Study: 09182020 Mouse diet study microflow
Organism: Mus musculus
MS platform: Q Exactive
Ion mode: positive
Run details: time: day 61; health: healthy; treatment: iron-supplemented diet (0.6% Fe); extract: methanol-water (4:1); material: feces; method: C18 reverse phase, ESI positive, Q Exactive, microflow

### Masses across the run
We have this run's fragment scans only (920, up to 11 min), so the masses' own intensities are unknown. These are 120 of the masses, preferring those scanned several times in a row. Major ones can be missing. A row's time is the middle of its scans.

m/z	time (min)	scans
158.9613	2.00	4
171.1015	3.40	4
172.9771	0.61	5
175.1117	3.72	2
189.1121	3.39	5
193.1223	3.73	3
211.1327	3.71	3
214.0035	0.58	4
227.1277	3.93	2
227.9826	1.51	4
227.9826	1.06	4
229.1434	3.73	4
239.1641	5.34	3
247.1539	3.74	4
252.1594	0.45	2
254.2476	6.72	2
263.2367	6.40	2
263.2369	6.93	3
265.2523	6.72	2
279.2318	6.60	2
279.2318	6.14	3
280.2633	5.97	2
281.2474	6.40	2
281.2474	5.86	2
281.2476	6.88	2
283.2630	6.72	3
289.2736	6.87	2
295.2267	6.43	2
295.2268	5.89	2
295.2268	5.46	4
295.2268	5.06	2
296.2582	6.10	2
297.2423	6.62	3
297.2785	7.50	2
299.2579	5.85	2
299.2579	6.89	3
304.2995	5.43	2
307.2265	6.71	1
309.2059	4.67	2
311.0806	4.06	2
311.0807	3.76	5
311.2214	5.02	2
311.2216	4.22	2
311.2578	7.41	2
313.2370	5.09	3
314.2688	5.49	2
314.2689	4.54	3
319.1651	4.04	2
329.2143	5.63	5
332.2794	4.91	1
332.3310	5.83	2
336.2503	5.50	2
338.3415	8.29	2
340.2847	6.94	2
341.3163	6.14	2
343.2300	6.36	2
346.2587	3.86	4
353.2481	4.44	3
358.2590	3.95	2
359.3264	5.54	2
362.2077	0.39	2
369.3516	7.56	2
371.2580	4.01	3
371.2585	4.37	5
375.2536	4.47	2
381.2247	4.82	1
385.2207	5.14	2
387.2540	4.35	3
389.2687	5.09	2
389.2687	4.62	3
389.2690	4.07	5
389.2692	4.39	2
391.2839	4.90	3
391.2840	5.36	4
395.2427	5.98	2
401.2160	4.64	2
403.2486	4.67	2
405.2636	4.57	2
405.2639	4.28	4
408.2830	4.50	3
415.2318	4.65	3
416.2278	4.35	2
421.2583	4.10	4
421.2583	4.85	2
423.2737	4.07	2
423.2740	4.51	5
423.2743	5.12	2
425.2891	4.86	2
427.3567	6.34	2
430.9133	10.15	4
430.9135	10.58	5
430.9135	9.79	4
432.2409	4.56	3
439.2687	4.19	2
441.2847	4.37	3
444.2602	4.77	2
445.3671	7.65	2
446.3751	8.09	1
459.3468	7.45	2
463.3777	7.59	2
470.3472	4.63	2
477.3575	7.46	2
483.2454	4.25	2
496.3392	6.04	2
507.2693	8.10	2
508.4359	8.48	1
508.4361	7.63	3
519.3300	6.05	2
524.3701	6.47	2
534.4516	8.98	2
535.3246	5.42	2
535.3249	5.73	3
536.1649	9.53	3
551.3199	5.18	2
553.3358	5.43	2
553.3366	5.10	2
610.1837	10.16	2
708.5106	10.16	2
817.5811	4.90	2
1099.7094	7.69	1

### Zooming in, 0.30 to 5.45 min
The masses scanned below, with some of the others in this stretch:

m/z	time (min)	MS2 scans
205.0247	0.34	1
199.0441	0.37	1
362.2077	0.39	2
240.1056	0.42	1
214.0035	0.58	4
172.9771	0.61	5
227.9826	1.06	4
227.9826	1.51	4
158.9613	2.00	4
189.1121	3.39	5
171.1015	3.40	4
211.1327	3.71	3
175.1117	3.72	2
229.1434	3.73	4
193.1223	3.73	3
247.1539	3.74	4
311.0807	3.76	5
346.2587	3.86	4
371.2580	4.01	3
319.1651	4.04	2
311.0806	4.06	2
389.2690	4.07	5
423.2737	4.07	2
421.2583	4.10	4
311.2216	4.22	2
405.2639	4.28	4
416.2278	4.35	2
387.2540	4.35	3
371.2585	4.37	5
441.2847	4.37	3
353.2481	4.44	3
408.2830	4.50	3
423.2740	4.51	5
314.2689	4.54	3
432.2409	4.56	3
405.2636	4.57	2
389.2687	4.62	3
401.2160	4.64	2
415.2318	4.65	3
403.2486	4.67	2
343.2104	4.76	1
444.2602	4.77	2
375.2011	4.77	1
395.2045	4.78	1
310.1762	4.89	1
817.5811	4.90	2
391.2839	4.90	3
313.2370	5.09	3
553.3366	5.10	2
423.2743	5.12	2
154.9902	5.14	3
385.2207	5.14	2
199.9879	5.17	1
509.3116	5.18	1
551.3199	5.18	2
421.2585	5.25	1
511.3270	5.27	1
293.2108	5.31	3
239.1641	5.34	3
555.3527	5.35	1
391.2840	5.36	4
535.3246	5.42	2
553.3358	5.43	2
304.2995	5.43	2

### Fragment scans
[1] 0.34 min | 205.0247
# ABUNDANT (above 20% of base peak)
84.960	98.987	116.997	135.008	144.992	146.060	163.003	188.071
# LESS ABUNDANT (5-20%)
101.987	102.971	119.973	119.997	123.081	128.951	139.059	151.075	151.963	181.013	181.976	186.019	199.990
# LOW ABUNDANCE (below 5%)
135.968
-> Probably not a sample metabolite as such: calcium adduct ion, CaC3H9N4O4+.

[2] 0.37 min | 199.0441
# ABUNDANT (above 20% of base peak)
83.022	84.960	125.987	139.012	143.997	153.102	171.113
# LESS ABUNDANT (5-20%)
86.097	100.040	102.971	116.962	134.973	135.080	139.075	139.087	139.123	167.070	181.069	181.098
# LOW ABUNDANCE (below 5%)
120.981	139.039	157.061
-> Composition C4H8N4NaO4+; not identified further.

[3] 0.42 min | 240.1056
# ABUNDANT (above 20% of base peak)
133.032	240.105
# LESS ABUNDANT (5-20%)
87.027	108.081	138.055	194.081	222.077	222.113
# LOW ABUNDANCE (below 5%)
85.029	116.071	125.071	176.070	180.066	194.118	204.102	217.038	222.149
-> Assigned product ions: 138.055 C7H8NO2+, 133.032 C5H9O2S+, 108.081 C7H10N+, 87.027 C4H7S+. Likely formula C12H17NO2S ([M+H]+, ion C12H18NO2S+).

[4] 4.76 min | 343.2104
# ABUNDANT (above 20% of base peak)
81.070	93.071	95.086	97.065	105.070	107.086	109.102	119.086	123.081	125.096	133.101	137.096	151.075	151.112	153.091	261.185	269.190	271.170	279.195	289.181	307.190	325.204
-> Assigned ions: 289.181 C18H25O3+, 261.185 C17H25O2+. Likely formula C18H30O6 ([M+H]+, ion C18H31O6+).

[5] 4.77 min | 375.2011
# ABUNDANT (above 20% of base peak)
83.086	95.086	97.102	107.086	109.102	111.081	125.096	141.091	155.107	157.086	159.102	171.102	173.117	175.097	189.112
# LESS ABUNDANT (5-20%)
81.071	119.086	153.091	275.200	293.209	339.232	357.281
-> Fragment formulas: 189.112 C9H17O4+, 175.097 C8H15O4+. Ion formula probably C18H31O8+.

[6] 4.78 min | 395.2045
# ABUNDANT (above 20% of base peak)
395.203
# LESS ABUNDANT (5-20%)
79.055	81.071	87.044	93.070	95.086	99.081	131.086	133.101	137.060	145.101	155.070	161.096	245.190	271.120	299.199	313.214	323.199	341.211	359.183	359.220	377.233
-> Low-mass fragments fit 131.086 C10H11+, 99.081 C6H11O+, 95.086 C7H11+, 93.070 C7H9+, 81.071 C6H9+.

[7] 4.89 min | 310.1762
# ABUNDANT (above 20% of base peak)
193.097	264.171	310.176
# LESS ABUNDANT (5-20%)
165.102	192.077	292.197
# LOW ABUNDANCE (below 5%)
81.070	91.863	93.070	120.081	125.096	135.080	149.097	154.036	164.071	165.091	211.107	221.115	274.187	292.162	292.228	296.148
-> Likely formula C15H23N3O4 ([M+H]+, ion C15H24N3O4+). A better scan would help confirm this.

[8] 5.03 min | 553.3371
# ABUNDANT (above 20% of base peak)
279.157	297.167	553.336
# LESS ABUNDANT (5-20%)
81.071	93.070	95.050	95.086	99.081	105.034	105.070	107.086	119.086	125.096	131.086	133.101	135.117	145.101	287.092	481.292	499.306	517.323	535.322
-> Ion formula probably C30H49O9+. A better scan would help confirm this.

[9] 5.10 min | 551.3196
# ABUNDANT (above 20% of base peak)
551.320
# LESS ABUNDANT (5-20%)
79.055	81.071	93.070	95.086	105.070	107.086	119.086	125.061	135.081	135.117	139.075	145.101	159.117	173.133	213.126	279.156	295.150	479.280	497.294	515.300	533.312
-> Mass differences fit H2O to 533.312, 2 H2O to 515.300. Low-mass fragments fit 105.070 C8H9+, 95.086 C7H11+, 93.070 C7H9+, 81.071 C6H9+, 79.055 C6H7+.

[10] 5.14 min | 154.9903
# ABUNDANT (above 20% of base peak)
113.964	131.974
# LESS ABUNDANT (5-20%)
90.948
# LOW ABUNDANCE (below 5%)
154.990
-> Reads as inorganic or metal-containing ion.

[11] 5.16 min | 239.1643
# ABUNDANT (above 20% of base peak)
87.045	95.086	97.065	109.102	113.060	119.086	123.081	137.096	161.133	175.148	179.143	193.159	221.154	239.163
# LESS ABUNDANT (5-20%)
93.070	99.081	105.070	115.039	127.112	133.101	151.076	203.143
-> Mass differences fit H2O to 221.154, CH2O2 to 193.159, C2H4O2 to 179.143, CH2O2 + H2O to 175.148. Low-mass fragments fit 161.133 C12H17+, 123.081 C8H11O+, 113.060 C6H9O2+, 97.065 C6H9O+, 95.086 C7H11+.

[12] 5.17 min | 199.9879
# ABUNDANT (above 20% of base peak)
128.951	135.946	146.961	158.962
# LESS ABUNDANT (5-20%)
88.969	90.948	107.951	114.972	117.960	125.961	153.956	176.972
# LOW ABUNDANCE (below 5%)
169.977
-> Reads as inorganic or metal-containing ion.

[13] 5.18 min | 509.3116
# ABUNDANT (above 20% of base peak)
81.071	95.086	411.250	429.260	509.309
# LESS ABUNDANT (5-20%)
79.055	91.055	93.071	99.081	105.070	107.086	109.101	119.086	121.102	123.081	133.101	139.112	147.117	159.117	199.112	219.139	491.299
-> Low-mass fragments fit 99.081 C6H11O+, 95.086 C7H11+, 93.071 C7H9+, 81.071 C6H9+, 79.055 C6H7+.

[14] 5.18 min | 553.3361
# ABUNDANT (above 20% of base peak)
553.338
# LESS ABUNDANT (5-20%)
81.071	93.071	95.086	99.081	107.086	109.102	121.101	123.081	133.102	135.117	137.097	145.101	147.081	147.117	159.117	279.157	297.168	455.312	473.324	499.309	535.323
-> Ion formula probably C30H49O9+.
Candidates for C30H48O9 [M+H]+, with the chance of each: Pladienolide D, CCC(O)C(C)C1OC1CC(C)(O)C=CC=C(C)C1OC(=O)CC(O)CCC(C)(O)C(OC(C)=O)C=CC1C, p=0.12; Pladienolide E, CCC(O)C(C)(O)C1OC1CC(C)C=CC=C(C)C1OC(=O)CC(O)CCC(C)(O)C(OC(C)=O)C=CC1C, p=0.06; CCC1OC(CC(C)C=CC=C(C)C2OC(=O)CC(O)CCC(C)(O)C(OC(C)=O)C=CC2C)C(O)C1(C)O, p=0.04; other, p=0.78

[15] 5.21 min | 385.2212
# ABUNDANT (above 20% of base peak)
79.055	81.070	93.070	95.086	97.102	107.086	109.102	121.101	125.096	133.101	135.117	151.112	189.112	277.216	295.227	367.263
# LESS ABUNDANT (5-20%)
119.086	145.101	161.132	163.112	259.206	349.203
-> Tentative formulas, best first: C20H33O7+ 0.55. Low-mass fragments fit 125.096 C8H13O+, 109.102 C8H13+, 107.086 C8H11+, 93.070 C7H9+, 81.070 C6H9+.

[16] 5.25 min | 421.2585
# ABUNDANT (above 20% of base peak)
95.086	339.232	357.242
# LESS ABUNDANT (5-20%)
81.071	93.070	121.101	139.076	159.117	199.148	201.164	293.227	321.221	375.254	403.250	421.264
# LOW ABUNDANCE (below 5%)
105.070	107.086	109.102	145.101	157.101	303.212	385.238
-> Fragment formulas: 339.232 C23H31O2+, 321.221 C23H29O+, 95.086 C7H11+. Likely formula C24H36O6 ([M+H]+, ion C24H37O6+). Likely class: Steroids and steroid derivatives.

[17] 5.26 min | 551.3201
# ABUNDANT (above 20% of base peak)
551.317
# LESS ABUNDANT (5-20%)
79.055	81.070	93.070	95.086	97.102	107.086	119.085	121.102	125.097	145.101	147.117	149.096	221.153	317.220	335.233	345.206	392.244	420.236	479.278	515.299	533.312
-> Mass differences fit H2O to 533.312. Low-mass fragments fit 119.085 C9H11+, 107.086 C8H11+, 95.086 C7H11+, 93.070 C7H9+, 81.070 C6H9+.

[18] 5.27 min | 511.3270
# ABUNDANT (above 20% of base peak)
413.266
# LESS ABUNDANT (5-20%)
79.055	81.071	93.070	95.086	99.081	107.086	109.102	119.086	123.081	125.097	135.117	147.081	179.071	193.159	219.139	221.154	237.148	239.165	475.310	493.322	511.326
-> Low-mass fragments fit 123.081 C8H11O+, 107.086 C8H11+, 95.086 C7H11+, 93.070 C7H9+, 81.071 C6H9+.

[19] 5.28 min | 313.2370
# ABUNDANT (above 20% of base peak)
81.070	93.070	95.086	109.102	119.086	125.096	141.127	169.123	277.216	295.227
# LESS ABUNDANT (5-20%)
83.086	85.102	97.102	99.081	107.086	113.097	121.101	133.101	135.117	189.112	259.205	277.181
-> Composition C18H33O4+; not identified further.

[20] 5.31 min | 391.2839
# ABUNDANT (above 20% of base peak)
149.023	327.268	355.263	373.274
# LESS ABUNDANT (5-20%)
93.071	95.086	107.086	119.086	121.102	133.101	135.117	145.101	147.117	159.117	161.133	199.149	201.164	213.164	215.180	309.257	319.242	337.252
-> Likely 12-Ketolithocholic acid, CC(CCC(=O)O)C1CCC2C3CCC4CC(O)CCC4(C)C3CC(=O)C12C or a close isomer (C24H38O4, [M+H]+). Likely class: Steroids and steroid derivatives.
Candidates for C24H38O4 [M+H]+, with the chance of each: 12-Ketolithocholic acid, CC(CCC(=O)O)C1CCC2C3CCC4CC(O)CCC4(C)C3CC(=O)C12C, p=0.28; 3beta-Hydroxy-11-oxo-5beta-cholan-24-oic Acid, CC(CCC(=O)O)C1CCC2C3CCC4CC(O)CCC4(C)C3C(=O)CC12C, p=0.12; 3alpha,7beta-Dihydroxy-5beta-chol-22-en-24-oic Acid, CC(C=CC(=O)O)C1CCC2C3C(O)CC4CC(O)CCC4(C)C3CCC12C, p=0.06; 7beta-Hydroxy-12-oxo-5beta-cholan-24-oic Acid, CC(CCC(=O)O)C1CCC2C3C(O)CC4CCCCC4(C)C3CC(=O)C12C, p=0.05; other, p=0.49

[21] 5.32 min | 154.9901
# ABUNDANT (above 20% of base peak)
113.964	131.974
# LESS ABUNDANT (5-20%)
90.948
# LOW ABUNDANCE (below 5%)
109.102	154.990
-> Reads as inorganic or metal-containing ion.

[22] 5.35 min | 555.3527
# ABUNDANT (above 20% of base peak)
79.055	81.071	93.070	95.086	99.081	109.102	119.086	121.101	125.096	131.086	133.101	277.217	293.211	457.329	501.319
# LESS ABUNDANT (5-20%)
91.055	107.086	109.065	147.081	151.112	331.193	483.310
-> Low-mass fragments fit 119.086 C9H11+, 109.102 C8H13+, 95.086 C7H11+, 93.070 C7H9+, 81.071 C6H9+.

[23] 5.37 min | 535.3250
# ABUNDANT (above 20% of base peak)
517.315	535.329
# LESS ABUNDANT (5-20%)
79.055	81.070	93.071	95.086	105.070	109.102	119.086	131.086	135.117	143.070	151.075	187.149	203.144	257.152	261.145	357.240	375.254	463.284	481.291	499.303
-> Ion formula probably C30H47O8+. A better scan would help confirm this.

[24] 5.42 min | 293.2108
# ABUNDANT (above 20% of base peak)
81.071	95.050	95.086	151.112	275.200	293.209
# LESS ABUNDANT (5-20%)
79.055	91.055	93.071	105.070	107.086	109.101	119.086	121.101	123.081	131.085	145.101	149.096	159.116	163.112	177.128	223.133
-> Mass differences fit H2O to 275.200. Low-mass fragments fit 163.112 C11H15O+, 151.112 C10H15O+, 95.086 C7H11+, 95.050 C6H7O+, 81.071 C6H9+.

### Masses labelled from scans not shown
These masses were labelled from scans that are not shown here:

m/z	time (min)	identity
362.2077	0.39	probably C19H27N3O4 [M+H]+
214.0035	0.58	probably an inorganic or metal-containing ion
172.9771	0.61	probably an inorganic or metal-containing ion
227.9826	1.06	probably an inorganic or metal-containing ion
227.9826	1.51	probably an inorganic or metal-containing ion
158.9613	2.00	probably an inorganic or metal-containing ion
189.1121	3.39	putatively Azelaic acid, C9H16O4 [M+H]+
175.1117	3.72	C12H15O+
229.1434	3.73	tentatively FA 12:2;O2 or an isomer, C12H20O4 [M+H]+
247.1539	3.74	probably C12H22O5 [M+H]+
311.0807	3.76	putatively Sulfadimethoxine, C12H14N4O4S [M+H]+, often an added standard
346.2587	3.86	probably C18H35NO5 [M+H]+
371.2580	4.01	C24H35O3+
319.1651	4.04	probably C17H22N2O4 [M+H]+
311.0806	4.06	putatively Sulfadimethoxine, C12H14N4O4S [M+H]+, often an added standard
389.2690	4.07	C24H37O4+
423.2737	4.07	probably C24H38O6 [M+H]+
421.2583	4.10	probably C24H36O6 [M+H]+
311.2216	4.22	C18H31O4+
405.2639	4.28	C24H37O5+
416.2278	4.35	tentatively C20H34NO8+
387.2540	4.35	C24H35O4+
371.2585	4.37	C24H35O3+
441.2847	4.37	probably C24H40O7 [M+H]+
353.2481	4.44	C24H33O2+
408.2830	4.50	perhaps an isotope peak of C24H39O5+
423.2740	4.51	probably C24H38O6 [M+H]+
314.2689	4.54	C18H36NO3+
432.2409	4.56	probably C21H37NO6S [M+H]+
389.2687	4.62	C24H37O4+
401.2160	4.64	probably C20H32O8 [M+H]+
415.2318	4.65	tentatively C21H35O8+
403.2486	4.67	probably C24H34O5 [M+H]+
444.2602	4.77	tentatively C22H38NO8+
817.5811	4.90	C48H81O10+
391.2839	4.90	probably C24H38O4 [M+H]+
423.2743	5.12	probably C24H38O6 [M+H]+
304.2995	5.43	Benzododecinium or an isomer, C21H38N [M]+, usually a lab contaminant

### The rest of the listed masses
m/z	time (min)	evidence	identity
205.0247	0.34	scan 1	probably a calcium adduct ion
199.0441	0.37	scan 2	probably C4H8N4NaO4+
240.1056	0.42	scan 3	probably C12H17NO2S [M+H]+
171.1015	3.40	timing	probably [M+H-H2O]+ of the molecule that gives 189.1121 (putatively Azelaic acid)
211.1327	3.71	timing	probably [M+H-H2O]+ of the molecule that gives 229.1434 (tentatively FA 12:2;O2 or an isomer)
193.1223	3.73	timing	probably [M+H-2H2O]+ of the molecule that gives 229.1434 (tentatively FA 12:2;O2 or an isomer)
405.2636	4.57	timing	probably [M+H-H2O]+ of the molecule that gives 423.2740 (C24H38O6)
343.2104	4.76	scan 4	probably C18H30O6 [M+H]+
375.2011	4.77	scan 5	tentatively C18H31O8+
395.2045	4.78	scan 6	unknown
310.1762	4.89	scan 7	probably C15H23N3O4 [M+H]+
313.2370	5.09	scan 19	C18H33O4+
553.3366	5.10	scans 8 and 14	tentatively C30H49O9+
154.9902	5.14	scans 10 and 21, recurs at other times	probably an inorganic or metal-containing ion (perhaps background, or a peak's tail)
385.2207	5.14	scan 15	unknown
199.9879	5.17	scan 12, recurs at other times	probably an inorganic or metal-containing ion (perhaps background, or a peak's tail)
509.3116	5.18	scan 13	unknown
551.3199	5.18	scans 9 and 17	unknown
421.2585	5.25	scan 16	probably C24H36O6 [M+H]+
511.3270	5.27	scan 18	unknown
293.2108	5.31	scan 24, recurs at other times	unknown (perhaps background, or a peak's tail)
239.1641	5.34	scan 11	unknown
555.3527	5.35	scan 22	unknown
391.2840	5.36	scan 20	likely 12-Ketolithocholic acid or an isomer, C24H38O4 [M+H]+
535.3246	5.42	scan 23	tentatively C30H47O8+
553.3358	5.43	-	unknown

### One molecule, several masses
- At 3.39 min, 2 masses probably come from one molecule, putatively Azelaic acid (C9H16O4): 189.1121 [M+H]+ and 171.1015 [M+H-H2O]+.
- At 3.73 min, 3 masses probably come from one molecule, tentatively FA 12:2;O2 or an isomer (C12H20O4): 229.1434 [M+H]+, 211.1327 [M+H-H2O]+ and 193.1223 [M+H-2H2O]+.
- At 4.51 min, 2 masses probably come from one molecule, C24H38O6: 423.2740 [M+H]+ and 405.2636 [M+H-H2O]+.